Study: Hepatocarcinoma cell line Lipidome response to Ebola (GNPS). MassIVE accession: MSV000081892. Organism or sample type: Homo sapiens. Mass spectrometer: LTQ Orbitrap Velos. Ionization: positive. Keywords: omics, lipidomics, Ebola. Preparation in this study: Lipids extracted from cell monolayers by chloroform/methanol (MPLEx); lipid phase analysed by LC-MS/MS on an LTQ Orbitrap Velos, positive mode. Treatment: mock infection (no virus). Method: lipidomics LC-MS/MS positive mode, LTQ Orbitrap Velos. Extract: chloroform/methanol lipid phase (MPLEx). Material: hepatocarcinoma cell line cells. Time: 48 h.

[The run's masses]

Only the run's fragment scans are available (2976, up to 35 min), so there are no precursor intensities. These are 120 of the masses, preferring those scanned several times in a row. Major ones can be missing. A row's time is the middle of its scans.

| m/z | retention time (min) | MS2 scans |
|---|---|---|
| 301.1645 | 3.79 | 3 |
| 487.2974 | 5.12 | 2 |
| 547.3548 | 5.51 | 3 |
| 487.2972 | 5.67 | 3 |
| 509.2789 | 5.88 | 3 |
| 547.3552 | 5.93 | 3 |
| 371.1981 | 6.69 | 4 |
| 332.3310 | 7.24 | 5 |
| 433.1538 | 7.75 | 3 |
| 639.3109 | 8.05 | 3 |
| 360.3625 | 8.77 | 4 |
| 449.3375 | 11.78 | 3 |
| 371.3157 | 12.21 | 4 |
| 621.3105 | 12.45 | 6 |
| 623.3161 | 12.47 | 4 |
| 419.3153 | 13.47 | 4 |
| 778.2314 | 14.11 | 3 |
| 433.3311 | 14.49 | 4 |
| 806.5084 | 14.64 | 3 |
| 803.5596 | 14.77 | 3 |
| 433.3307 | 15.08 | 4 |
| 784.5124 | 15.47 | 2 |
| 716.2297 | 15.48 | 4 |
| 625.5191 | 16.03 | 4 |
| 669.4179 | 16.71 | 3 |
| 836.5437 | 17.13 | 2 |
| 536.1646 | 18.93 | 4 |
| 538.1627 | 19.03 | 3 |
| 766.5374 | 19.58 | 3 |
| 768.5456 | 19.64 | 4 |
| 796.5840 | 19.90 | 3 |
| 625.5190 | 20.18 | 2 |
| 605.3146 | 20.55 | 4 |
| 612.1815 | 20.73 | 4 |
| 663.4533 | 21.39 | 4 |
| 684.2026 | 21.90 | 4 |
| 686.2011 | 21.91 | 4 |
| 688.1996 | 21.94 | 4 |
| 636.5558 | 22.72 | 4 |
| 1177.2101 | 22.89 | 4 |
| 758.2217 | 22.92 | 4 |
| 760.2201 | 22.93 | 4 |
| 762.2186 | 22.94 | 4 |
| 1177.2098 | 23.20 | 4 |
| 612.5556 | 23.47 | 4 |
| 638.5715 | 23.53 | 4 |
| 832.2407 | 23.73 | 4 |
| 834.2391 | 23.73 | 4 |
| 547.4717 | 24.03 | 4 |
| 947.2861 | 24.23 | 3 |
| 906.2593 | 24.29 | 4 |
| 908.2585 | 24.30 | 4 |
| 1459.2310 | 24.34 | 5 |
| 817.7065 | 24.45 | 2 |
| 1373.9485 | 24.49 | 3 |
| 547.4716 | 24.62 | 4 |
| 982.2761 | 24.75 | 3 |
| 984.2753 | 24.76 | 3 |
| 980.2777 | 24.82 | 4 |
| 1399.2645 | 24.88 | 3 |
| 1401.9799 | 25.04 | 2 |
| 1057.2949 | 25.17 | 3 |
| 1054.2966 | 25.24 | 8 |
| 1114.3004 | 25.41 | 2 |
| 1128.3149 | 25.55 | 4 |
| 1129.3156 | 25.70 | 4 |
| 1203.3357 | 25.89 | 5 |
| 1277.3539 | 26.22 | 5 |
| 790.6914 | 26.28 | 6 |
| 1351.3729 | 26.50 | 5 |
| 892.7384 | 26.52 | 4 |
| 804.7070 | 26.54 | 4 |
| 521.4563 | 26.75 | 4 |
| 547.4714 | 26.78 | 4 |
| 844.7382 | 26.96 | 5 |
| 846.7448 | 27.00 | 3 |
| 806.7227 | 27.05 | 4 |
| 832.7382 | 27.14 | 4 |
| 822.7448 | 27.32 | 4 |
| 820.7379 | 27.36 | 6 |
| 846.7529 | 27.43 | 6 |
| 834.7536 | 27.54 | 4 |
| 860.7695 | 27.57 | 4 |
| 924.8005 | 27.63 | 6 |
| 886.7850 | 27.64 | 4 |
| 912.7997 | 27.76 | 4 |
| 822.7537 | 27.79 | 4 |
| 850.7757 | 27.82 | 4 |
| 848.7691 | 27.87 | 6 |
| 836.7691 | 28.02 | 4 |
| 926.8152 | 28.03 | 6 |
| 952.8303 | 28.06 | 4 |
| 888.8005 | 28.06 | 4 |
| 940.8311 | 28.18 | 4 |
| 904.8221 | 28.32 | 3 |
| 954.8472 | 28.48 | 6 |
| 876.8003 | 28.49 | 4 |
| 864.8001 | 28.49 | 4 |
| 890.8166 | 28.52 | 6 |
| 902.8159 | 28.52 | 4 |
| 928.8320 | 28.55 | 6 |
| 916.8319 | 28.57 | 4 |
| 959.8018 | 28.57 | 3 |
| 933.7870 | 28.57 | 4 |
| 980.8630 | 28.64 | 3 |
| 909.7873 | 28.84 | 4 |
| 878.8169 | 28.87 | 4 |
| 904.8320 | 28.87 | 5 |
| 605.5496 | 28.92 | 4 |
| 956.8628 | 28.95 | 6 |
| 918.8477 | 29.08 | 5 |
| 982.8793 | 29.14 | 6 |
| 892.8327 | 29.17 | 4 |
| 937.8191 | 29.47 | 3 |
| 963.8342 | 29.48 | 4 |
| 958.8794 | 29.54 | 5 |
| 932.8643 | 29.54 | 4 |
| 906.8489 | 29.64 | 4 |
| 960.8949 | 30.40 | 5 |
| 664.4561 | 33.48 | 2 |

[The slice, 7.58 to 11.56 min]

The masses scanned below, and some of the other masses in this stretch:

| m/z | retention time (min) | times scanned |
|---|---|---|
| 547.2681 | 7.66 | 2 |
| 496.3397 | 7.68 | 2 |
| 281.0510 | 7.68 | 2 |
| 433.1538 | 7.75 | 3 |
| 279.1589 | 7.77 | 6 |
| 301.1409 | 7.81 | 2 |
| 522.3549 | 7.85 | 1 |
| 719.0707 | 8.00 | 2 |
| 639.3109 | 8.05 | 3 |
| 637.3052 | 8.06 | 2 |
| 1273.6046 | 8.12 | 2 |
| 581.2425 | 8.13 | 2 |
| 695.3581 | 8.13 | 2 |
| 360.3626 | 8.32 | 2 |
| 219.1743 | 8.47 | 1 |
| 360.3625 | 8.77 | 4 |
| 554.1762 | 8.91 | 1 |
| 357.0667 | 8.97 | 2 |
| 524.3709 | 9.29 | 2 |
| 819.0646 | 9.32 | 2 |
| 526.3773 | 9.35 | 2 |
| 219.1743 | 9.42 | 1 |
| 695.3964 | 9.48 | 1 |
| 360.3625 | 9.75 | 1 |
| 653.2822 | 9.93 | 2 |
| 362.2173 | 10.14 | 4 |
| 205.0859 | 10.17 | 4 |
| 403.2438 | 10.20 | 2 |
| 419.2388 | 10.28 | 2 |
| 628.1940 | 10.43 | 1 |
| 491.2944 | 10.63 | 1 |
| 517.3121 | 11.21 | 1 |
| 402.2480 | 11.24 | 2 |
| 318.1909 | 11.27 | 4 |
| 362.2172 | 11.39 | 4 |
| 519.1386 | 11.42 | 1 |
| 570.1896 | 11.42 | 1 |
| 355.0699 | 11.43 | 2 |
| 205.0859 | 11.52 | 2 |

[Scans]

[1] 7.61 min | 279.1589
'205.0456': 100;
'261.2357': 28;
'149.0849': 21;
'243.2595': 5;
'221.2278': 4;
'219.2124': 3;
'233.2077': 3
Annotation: Ion formula C16H23O4+; adduct and structure open. This scan alone may not settle the call. Some main peaks are unassigned, so the spectrum may be mixed.

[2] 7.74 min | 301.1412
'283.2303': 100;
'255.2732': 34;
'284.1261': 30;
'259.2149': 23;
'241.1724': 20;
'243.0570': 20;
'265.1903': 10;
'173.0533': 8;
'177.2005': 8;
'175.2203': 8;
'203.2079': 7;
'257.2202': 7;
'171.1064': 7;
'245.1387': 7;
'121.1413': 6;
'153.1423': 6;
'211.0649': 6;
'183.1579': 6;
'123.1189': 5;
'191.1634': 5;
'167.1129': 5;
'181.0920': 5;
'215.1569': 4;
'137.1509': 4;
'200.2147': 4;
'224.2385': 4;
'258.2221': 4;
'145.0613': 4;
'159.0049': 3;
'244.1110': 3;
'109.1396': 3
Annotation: Ion formula C16H22NaO4+; adduct and structure open. This ion alone may not settle the call. Some main peaks are unassigned, so the spectrum may be mixed.

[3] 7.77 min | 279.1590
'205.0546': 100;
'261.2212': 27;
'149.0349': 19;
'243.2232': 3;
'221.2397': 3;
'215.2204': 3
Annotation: Ion formula C16H23O4+; adduct and structure open. This scan alone may not settle the call. Some main peaks are unassigned, so the spectrum may be mixed.

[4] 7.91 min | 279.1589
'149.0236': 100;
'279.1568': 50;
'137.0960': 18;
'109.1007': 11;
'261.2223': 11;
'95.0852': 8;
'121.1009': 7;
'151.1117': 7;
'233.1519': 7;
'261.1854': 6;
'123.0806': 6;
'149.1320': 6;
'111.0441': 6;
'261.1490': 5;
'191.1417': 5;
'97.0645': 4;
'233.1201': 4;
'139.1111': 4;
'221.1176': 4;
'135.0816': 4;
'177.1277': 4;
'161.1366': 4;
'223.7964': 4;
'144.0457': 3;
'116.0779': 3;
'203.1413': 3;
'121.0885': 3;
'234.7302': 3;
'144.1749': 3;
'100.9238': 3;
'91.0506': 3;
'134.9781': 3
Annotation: C16H23O4+; most likely C16H22O4 as [M+H]+. No structure assigned. (p = 1.00). Class: Benzene and substituted derivatives.
Fragment ions: 95.0852 C7H11+; 97.0645 C6H9O+; 109.1007 C8H13+; 111.0441 C6H7O2+; 121.1009 C9H13+; 123.0806 C8H11O+; 135.0816 C9H11O+; 137.0960 C9H13O+; 139.1111 C9H15O+; 149.0236 C8H5O3+; 149.1320 C11H17+; 151.1117 C10H15O+; 221.1176 C13H17O3+; 261.1490 C16H21O3+; 279.1568 C16H23O4+ (precursor)

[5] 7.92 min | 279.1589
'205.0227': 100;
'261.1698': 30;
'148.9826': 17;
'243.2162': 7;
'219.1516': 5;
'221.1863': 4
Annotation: Ion formula C16H23O4+; adduct and structure open. This scan alone may not settle the call. Some main peaks are unassigned, so the spectrum may be mixed.

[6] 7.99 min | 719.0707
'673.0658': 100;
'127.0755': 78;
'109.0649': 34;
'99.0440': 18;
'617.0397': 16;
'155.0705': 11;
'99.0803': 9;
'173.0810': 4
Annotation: Losses from the precursor: CH2O2 to 673.0658. Candidate ion formulas, none certain: C30H23O21+ 0.73; C28H24NaO21+ 0.11. If right, neutral C30H22O21, [M+H]+. Assuming C30H23O21+: peaks explained: 673.0658 C29H21O19+, 617.0397 C26H17O18+, 155.0705 C8H11O3+, 127.0755 C7H11O2+, 109.0649 C7H9O+, 99.0803 C6H11O+, 99.0440 C5H7O2+.

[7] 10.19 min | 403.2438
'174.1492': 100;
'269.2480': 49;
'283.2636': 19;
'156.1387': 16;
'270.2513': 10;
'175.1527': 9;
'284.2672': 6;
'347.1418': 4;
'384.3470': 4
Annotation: Tentative composition C19H35N2O7+. This ion alone may not settle the call. (p = 0.57).
Fragment ions: 156.1387 C9H18NO+; 174.1492 C9H20NO2+; 269.2480 C17H33O2+; 283.2636 C18H35O2+

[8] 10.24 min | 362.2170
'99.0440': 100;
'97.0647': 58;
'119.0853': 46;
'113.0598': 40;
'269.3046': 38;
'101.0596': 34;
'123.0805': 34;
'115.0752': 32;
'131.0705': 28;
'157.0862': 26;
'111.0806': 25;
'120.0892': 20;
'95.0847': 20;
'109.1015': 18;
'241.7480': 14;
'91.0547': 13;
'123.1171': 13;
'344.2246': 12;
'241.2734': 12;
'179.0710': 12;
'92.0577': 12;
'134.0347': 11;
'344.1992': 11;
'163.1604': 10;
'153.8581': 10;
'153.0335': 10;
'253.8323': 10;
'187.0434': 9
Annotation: Tentative composition C17H32NO7+. (p = 0.59).
Fragment ions: 91.0547 C7H7+; 95.0847 C7H11+; 97.0647 C6H9O+; 99.0440 C5H7O2+; 101.0596 C5H9O2+; 109.1015 C8H13+; 111.0806 C7H11O+; 113.0598 C6H9O2+; 115.0752 C6H11O2+; 119.0853 C9H11+; 123.0805 C8H11O+; 123.1171 C9H15+; 131.0705 C6H11O3+; 157.0862 C8H13O3+; 179.0710 C10H11O3+

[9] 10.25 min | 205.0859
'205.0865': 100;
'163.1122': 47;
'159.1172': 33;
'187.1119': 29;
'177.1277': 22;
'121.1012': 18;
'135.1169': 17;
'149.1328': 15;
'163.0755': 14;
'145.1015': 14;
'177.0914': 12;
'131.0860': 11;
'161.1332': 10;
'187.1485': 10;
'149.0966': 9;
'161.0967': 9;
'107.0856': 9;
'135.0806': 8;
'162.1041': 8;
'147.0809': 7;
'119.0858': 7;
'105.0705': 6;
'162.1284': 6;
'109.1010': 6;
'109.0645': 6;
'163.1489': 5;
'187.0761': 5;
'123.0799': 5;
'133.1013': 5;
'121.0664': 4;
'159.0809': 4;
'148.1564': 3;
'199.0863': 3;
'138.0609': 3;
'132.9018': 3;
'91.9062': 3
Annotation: Tentative composition C12H13O3+. This scan alone may not settle the call.

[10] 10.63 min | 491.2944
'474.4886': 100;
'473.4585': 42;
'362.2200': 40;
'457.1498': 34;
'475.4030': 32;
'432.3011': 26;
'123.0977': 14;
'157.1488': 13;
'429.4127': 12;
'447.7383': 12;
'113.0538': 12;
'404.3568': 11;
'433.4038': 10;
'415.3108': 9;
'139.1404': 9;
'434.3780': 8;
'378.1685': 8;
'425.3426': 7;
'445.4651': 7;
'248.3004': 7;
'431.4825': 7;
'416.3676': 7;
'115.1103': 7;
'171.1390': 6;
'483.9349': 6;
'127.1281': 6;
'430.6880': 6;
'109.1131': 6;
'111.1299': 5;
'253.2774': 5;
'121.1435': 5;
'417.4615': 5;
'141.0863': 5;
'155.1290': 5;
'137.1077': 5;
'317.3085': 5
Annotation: By mass alone: 155.1290 C7H15N4+, 137.1077 C8H13N2+.

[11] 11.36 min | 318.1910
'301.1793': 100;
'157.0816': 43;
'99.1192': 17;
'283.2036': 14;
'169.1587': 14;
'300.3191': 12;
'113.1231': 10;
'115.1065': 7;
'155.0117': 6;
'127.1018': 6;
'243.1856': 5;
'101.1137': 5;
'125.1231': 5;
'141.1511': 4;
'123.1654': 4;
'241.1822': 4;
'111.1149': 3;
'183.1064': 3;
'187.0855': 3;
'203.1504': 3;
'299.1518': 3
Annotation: Ion formula C15H28NO6+; adduct and structure open. This scan alone may not settle the call. Some main peaks are unassigned, so the spectrum may be mixed.

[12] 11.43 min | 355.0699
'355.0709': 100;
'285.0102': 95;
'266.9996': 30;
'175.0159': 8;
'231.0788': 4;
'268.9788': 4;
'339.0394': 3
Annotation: Reads as siloxane background ion. (p = 0.95)

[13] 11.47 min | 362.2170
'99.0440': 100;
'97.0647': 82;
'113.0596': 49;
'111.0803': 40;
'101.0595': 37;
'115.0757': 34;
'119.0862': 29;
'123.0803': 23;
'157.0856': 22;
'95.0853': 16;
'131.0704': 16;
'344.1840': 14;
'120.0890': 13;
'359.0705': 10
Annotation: C17H32NO7+; most likely C17H28O7 as [M+NH4]+. No structure assigned. (p = 0.79).
Fragment ions: 95.0853 C7H11+; 97.0647 C6H9O+; 99.0440 C5H7O2+; 101.0595 C5H9O2+; 111.0803 C7H11O+; 113.0596 C6H9O2+; 115.0757 C6H11O2+; 119.0862 C9H11+; 123.0803 C8H11O+; 131.0704 C6H11O3+; 157.0856 C8H13O3+; 344.1840 C17H28O7+•

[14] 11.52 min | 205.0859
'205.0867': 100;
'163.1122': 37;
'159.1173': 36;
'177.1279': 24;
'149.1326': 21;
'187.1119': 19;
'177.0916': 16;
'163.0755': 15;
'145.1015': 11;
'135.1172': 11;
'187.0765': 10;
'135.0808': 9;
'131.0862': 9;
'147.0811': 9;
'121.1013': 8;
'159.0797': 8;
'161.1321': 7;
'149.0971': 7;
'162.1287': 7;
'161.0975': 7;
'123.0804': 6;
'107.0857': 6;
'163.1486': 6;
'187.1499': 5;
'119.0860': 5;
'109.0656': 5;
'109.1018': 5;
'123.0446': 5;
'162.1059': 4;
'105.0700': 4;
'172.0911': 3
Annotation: Tentative composition C12H13O3+. This scan alone may not settle the call.

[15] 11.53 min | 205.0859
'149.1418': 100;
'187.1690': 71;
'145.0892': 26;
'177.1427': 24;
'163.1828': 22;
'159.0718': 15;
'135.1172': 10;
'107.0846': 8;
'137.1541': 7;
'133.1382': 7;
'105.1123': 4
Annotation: Tentative composition C12H13O3+. This scan alone may not settle the call. Some main peaks are unassigned, so the spectrum may be mixed.

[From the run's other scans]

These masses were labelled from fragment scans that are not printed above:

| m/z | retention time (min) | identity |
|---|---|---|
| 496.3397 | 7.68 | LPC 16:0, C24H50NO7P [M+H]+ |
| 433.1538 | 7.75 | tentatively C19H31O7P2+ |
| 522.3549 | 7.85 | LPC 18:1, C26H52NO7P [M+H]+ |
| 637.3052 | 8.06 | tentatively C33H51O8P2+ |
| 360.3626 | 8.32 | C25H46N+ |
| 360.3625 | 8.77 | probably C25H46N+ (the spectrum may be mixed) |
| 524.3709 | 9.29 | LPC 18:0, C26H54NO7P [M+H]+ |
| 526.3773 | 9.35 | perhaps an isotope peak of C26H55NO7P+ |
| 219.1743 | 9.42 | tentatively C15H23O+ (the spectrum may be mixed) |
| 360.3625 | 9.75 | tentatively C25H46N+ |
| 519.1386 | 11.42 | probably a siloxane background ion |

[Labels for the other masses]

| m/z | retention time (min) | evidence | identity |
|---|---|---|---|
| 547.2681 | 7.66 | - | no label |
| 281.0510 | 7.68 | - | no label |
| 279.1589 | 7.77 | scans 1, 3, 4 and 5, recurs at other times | probably C16H22O4 [M+H]+ (perhaps background, or a peak's tail) |
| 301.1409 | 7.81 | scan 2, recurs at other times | probably C16H22NaO4+ (the spectrum may be mixed) (perhaps background, or a peak's tail) |
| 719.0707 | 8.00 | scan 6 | no label |
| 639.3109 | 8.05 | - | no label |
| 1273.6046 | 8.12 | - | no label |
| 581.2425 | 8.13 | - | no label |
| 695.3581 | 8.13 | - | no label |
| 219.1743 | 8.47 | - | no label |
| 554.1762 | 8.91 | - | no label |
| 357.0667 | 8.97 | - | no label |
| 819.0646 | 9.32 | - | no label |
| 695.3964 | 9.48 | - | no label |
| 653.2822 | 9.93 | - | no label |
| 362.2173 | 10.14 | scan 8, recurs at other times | tentatively C17H32NO7+ (perhaps background, or a peak's tail) |
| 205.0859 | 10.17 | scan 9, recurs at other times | tentatively C12H13O3+ (perhaps background, or a peak's tail) |
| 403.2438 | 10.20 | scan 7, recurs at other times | tentatively C19H35N2O7+ (perhaps background, or a peak's tail) |
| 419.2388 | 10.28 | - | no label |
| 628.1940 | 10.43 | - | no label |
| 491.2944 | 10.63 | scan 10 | no label |
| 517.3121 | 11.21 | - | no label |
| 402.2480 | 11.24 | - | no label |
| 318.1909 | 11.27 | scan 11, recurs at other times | probably C15H28NO6+ (the spectrum may be mixed) (perhaps background, or a peak's tail) |
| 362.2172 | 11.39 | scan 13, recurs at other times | probably C17H28O7 [M+NH4]+ (perhaps background, or a peak's tail) |
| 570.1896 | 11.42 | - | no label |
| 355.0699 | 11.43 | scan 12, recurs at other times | probably a siloxane background ion (perhaps background, or a peak's tail) |
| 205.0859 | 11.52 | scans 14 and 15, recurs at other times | tentatively C12H13O3+ (perhaps background, or a peak's tail) |